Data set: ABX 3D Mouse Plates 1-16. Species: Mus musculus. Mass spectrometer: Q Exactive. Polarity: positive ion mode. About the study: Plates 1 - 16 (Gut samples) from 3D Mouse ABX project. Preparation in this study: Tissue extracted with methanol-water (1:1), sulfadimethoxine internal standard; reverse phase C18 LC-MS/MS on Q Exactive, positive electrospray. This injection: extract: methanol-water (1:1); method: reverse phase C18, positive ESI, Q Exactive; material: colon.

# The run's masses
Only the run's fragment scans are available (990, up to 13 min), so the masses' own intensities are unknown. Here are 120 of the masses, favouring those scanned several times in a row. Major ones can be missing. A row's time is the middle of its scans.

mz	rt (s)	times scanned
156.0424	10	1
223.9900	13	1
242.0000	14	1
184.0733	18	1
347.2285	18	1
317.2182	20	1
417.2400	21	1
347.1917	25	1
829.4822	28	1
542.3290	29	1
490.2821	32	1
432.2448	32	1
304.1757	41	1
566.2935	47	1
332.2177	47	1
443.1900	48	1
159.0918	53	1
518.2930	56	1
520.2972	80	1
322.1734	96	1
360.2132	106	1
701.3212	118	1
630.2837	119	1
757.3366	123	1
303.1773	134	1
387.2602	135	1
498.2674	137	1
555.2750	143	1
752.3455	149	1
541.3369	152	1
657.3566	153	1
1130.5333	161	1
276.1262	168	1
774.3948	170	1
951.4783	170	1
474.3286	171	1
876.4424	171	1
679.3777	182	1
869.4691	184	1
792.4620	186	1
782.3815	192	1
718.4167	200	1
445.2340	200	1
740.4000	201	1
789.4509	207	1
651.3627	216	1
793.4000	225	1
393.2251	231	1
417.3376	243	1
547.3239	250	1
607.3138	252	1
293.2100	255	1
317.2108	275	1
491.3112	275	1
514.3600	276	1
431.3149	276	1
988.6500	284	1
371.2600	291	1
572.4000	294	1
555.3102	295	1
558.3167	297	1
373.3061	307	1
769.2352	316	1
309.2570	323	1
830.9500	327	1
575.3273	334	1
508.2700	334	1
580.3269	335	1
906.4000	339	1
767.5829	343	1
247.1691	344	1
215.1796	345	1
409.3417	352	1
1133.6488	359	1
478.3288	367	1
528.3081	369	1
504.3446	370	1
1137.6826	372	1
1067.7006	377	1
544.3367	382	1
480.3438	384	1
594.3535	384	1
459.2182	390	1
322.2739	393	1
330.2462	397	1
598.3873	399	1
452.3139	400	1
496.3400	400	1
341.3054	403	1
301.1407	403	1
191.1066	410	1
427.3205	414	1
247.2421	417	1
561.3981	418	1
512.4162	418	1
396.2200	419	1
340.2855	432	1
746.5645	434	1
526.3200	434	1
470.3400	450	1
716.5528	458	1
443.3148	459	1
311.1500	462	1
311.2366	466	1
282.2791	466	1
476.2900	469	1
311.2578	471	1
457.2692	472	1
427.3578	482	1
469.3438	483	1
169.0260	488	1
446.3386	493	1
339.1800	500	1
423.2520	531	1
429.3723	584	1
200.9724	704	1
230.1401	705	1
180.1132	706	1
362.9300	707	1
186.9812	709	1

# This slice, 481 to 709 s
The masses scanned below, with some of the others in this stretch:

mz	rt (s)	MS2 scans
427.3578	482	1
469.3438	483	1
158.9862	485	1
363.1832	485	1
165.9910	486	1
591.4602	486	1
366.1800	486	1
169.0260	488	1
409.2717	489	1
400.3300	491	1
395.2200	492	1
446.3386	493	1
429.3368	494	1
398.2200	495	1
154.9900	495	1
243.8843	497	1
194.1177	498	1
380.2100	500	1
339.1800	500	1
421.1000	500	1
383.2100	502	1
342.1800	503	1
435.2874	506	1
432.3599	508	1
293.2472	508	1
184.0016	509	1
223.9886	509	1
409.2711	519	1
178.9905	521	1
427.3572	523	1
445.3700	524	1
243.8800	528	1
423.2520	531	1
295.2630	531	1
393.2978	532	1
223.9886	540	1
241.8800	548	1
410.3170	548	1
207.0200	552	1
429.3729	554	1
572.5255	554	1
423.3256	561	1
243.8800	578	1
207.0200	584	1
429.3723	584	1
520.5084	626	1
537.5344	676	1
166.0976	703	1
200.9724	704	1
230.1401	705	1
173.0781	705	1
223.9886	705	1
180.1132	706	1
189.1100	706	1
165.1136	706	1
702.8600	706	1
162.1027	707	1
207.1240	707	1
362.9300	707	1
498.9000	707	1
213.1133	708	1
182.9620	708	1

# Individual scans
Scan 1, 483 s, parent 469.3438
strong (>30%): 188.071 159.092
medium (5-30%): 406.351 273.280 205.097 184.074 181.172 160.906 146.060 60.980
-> Ion C29H45N2O3+, likely [M+H]+ of C29H44N2O3; structure open.
Fragment ions: 146.060 C9H8NO+; 159.092 C10H11N2+; 188.071 C11H10NO2+; 205.097 C11H13N2O2+; 273.280 C17H37O2+ (loss of C12H8N2O)

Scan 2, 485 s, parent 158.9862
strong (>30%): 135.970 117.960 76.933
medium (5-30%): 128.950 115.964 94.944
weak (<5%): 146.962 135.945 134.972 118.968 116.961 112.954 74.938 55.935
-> Reads as inorganic or metal-containing ion.

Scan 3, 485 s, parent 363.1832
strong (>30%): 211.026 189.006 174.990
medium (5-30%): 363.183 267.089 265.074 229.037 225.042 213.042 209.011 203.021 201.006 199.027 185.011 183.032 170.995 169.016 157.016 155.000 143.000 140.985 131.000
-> Reads as metal adduct ion.

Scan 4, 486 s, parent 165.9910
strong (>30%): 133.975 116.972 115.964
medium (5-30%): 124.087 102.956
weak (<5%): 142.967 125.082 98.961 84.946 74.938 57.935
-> Reads as inorganic or metal-containing ion.

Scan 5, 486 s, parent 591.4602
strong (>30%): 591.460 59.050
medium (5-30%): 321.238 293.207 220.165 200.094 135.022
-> Ion formula probably C34H64NaO6+. A better scan would help confirm this.
Fragment ions: 59.050 C3H7O+; 591.460 C34H64NaO6+ precursor
Candidates for C34H64O6 [M+Na]+, with the chance of each: 4,7-di(nonanoyloxy)heptyl nonanoate, CCCCCCCCC(=O)OCCCC(CCCOC(=O)CCCCCCCC)OC(=O)CCCCCCCC: 14%; none of these: 86%

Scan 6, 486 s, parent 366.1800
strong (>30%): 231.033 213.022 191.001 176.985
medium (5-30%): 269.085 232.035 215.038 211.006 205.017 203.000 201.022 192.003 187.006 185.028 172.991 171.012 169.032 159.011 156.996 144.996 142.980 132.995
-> Reads as calcium adduct ion (CaC14H32NO7+).

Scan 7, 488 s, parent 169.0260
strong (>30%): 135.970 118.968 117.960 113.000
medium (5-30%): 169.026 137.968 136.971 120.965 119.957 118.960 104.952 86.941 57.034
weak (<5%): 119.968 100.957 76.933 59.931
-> Ion formula C4H10O5P+; adduct and structure open. A better scan would help confirm this. Much of the strong signal is not assigned to this ion.

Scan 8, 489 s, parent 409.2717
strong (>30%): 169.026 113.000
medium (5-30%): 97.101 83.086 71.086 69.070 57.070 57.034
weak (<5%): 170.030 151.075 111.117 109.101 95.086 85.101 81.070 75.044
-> Ion C20H42O6P+, likely [M+H]+ of C20H41O6P; structure open.
Fragment ions: 57.034 C3H5O+; 57.070 C4H9+; 69.070 C5H9+; 71.086 C5H11+; 83.086 C6H11+; 97.101 C7H13+; 109.101 C8H13+; 113.000 CH6O4P+; 169.026 C4H10O5P+
Candidates for C20H41O6P [M+H]+, with the chance of each: CCCCCCCCCCCCCCCC1OCC(COP(=O)(O)OC)O1 (in silico): 19%; none of these: 81%

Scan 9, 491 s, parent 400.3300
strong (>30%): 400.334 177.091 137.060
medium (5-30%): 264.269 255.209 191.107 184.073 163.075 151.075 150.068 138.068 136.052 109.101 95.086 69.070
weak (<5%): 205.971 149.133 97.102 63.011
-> By mass alone: 109.101 C8H13+, 95.086 C7H11+, 69.070 C5H9+. No formula scored well. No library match.

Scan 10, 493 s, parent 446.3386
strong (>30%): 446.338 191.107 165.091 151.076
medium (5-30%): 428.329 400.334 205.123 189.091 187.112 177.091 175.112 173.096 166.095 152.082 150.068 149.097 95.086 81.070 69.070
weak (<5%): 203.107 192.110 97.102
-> Precursor loses H2O to 428.329, CH2O2 to 400.334. Tentative formulas, best first: C26H44N3O3+ 0.65; C24H49NO4P+ 0.34. If right, neutral C26H43N3O3, [M+H]+. Assuming C26H44N3O3+: assigned ions: 428.329 C26H42N3O2+, 400.334 C25H42N3O+, 205.123 C13H17O2+, 203.107 C13H15O2+, 191.107 C12H15O2+, 189.091 C12H13O2+, 187.112 C13H15O+, 177.091 C11H13O2+, 175.112 C12H15O+, 173.096 C12H13O+, 165.091 C10H13O2+, 152.082 C7H10N3O+, 151.076 C9H11O2+, 149.097 C10H13O+, 95.086 C7H11+, 81.070 C6H9+, 69.070 C5H9+. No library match.

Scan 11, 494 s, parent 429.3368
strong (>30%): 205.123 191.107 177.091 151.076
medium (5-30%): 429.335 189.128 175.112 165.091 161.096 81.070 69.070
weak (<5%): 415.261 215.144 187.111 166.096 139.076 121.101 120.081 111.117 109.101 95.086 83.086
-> Ion formula C28H45O3+; adduct and structure open.
Fragment ions: 69.070 C5H9+; 81.070 C6H9+; 95.086 C7H11+; 151.076 C9H11O2+; 161.096 C11H13O+; 165.091 C10H13O2+; 175.112 C12H15O+; 177.091 C11H13O2+; 189.128 C13H17O+; 191.107 C12H15O2+; 205.123 C13H17O2+; 429.335 C28H45O3+ precursor

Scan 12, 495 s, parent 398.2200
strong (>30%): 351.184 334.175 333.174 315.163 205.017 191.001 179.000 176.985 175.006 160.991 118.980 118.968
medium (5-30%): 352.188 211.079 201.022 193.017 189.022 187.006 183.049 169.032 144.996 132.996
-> Tentative formulas, best first: C17H36NO7S+ 0.09. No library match.

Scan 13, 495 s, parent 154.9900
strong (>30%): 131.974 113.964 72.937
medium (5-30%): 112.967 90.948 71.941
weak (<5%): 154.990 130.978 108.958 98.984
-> Reads as inorganic or metal-containing ion.

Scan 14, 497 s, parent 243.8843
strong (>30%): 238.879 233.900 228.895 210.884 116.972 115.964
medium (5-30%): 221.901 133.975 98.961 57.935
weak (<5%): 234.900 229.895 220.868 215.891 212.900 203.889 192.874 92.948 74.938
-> Reads as inorganic or metal-containing ion.

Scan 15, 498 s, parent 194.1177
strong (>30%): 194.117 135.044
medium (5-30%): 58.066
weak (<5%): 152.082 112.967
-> [M]+ of C11H16NO2; best candidate, uncertain: (4-carboxyphenyl)methyl-trimethylazanium, C[N+](C)(C)Cc1ccc(C(=O)O)cc1.
Fragment ions: 58.066 C3H8N+ (loss of C8H8O2); 135.044 C8H7O2+ (loss of C3H9N); 194.117 C11H16NO2+ precursor
Candidates for C11H16NO2 [M]+, with the chance of each: (4-carboxyphenyl)methyl-trimethylazanium, C[N+](C)(C)Cc1ccc(C(=O)O)cc1: 58%; (3-carboxyphenyl)methyl-trimethylazanium, C[N+](C)(C)Cc1cccc(C(=O)O)c1: 6%; none of these: 36%

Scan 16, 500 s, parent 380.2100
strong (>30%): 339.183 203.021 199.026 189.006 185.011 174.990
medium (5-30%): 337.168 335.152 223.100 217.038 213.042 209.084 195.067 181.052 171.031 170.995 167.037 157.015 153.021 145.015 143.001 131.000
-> Reads as metal adduct ion.

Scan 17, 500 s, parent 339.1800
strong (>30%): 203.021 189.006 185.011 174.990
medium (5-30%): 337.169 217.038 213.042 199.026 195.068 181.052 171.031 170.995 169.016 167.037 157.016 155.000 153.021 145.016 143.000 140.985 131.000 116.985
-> Reads as metal adduct ion.

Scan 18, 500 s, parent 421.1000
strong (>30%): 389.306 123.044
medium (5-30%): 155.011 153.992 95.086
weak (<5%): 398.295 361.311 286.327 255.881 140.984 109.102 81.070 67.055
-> By mass alone: 123.044 C7H7O2+, 95.086 C7H11+. No formula scored well. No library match.

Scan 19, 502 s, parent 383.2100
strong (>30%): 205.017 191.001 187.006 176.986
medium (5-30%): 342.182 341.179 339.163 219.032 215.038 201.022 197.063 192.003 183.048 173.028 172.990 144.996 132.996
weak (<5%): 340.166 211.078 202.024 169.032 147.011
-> Tentative formulas, best first: C17H35O7S+ 0.70. If right, neutral C17H34O7S, [M+H]+. Assuming C17H35O7S+: fragments: 205.017 C7H9O5S+, 201.022 C8H9O4S+, 197.063 C10H13O2S+, 191.001 C6H7O5S+, 187.006 C7H7O4S+, 183.048 C9H11O2S+, 176.986 C5H5O5S+, 173.028 C7H9O3S+, 172.990 C6H5O4S+, 169.032 C8H9O2S+, 147.011 C5H7O3S+, 144.996 C5H5O3S+, 132.996 C4H5O3S+. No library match.

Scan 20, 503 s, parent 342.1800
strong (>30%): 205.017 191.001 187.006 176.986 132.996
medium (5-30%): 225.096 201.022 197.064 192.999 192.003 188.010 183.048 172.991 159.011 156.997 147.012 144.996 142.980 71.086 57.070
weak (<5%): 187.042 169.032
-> Reads as calcium adduct ion (CaC13H31N2O4Na+).

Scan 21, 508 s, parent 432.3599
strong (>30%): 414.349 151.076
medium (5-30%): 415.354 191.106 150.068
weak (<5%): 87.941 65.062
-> Precursor loses H2O to 414.349. Tentative formulas, best first: C26H46N3O2+ 0.56. If right, neutral C26H45N3O2, [M+H]+. Assuming C26H46N3O2+: fragments: 414.349 C26H44N3O+, 191.106 C12H15O2+, 151.076 C9H11O2+. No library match.

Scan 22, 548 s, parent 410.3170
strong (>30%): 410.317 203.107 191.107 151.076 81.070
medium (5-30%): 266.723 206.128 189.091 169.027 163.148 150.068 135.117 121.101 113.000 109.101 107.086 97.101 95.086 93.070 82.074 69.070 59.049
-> Formula only (level 4): ion C28H42O2+; adduct uncertain.
Fragment ions: 59.049 C3H7O+; 69.070 C5H9+; 81.070 C6H9+; 93.070 C7H9+; 95.086 C7H11+; 97.101 C7H13+; 107.086 C8H11+; 109.101 C8H13+; 121.101 C9H13+; 135.117 C10H15+; 151.076 C9H11O2+; 163.148 C12H19+; 189.091 C12H13O2+; 191.107 C12H15O2+; 203.107 C13H15O2+; 410.317 C28H42O2+ precursor

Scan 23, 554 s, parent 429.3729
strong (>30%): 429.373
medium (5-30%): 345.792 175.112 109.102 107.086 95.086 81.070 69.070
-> Ion formula C29H49O2+; adduct and structure open.
Fragment ions: 69.070 C5H9+; 81.070 C6H9+; 95.086 C7H11+; 107.086 C8H11+; 109.102 C8H13+; 175.112 C12H15O+; 429.373 C29H49O2+ precursor

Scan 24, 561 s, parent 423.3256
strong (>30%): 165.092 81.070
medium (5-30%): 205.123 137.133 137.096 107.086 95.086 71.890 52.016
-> Ion formula C29H43O2+; adduct and structure open. Likely class: Prenol lipids.
Fragment ions: 81.070 C6H9+; 95.086 C7H11+; 107.086 C8H11+; 137.096 C9H13O+; 137.133 C10H17+; 165.092 C10H13O2+; 205.123 C13H17O2+

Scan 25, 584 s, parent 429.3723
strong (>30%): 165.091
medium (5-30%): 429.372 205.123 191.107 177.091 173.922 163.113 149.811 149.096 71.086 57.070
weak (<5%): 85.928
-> Ion formula C29H49O2+; adduct and structure open.
Fragment ions: 57.070 C4H9+; 71.086 C5H11+; 149.096 C10H13O+; 163.113 C11H15O+; 165.091 C10H13O2+; 177.091 C11H13O2+; 191.107 C12H15O2+; 205.123 C13H17O2+; 429.372 C29H49O2+ precursor

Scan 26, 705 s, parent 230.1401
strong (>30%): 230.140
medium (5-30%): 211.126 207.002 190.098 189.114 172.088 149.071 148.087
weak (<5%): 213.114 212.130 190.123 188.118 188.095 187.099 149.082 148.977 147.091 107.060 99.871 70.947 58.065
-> Ion formula C12H16N5+; adduct and structure open.
Fragment ions: 58.065 C3H8N+ (loss of C9H8N4); 107.060 C6H7N2+ (loss of C6H9N3); 147.091 C9H11N2+ (loss of C3H5N3); 148.087 C8H10N3+ (loss of C4H6N2); 149.082 C7H9N4+ (loss of C5H7N); 172.088 C10H10N3+ (loss of C2H6N2); 187.099 C10H11N4+ (loss of C2H5N); 188.118 C11H14N3+ (loss of CH2N2); 189.114 C10H13N4+ (loss of C2H3N); 213.114 C12H13N4+ (loss of NH3); 230.140 C12H16N5+ precursor

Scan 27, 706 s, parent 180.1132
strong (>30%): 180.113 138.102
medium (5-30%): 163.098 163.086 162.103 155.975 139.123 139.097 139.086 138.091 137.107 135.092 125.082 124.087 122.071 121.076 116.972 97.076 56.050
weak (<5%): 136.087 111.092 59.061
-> Ion formula C9H14N3O+; adduct and structure open.
Fragment ions: 56.050 C3H6N+ (loss of C6H8N2O); 59.061 C2H7N2+ (loss of C7H7NO); 97.076 C5H9N2+ (loss of C4H5NO); 111.092 C6H11N2+ (loss of C3H3NO); 121.076 C7H9N2+ (loss of C2H5NO); 122.071 C6H8N3+ (loss of C3H6O); 124.087 C6H10N3+ (loss of C3H4O); 135.092 C8H11N2+ (loss of CH3NO); 136.087 C7H10N3+ (loss of C2H4O); 137.107 C8H13N2+ (loss of HNCO); 138.091 C8H12NO+ (loss of CH2N2); 138.102 C7H12N3+ (loss of C2H2O); 139.086 C7H11N2O+ (loss of C2H3N); 162.103 C9H12N3+ (loss of H2O); 163.086 C9H11N2O+ (loss of NH3); 180.113 C9H14N3O+ precursor

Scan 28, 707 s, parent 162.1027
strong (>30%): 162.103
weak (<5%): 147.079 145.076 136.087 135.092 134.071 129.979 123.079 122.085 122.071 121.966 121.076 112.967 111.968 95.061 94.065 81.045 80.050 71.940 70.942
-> Ion formula C9H12N3+; adduct and structure open.
Fragment ions: 80.050 C5H6N+ (loss of C4H6N2); 81.045 C4H5N2+ (loss of C5H7N); 94.065 C6H8N+ (loss of C3H4N2); 95.061 C5H7N2+ (loss of C4H5N); 121.076 C7H9N2+ (loss of C2H3N); 122.071 C6H8N3+ (loss of C3H4); 122.085 C7H10N2+•; 123.079 C6H9N3+•; 134.071 C7H8N3+ (loss of C2H4); 135.092 C8H11N2+ (loss of HCN); 136.087 C7H10N3+ (loss of C2H2); 145.076 C9H9N2+ (loss of NH3); 147.079 C8H9N3+•; 162.103 C9H12N3+ precursor

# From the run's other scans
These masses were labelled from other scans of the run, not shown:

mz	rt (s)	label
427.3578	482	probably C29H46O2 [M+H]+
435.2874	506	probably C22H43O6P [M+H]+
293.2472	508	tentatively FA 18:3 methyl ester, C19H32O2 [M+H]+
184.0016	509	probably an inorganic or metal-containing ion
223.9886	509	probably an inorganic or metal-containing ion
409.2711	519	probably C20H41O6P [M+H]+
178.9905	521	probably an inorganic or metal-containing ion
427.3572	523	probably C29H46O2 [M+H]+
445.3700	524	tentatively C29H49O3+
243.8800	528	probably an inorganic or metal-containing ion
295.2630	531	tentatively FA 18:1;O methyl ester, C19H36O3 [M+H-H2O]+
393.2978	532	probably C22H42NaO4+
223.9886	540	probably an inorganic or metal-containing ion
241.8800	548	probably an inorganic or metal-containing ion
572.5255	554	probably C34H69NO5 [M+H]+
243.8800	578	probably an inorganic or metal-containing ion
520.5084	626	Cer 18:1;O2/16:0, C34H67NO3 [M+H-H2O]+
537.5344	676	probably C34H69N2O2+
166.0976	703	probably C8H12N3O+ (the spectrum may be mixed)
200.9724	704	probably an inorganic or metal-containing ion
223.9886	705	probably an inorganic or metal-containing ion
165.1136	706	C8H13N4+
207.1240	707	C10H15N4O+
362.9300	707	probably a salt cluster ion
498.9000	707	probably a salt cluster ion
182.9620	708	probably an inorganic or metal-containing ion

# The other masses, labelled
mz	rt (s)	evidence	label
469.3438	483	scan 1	probably C29H44N2O3 [M+H]+
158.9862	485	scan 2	probably an inorganic or metal-containing ion
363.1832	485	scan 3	probably a metal adduct ion
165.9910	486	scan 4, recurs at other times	probably an inorganic or metal-containing ion (perhaps background, or a peak's tail)
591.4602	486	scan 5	tentatively C34H64NaO6+
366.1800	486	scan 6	probably a calcium adduct ion
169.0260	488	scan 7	probably C4H10O5P+ (the spectrum may be mixed)
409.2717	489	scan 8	probably C20H41O6P [M+H]+
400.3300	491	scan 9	unknown
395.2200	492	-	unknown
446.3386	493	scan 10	unknown
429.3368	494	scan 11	C28H45O3+
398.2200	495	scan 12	unknown
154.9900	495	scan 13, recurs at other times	probably an inorganic or metal-containing ion (perhaps background, or a peak's tail)
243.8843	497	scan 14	probably an inorganic or metal-containing ion
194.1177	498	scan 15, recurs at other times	tentatively (4-carboxyphenyl)methyl-trimethylazanium, C11H16NO2 [M]+, usually a lab contaminant (perhaps background, or a peak's tail)
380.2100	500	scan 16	probably a metal adduct ion
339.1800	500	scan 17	probably a metal adduct ion
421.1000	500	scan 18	unknown
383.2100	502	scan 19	unknown
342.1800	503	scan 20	probably a calcium adduct ion
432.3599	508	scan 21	unknown
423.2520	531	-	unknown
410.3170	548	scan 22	C28H42O2+
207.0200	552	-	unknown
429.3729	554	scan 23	C29H49O2+
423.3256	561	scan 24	C29H43O2+
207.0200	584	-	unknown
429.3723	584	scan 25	C29H49O2+
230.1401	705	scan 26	C12H16N5+
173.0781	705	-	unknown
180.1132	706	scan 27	C9H14N3O+
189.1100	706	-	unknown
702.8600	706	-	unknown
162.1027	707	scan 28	C9H12N3+
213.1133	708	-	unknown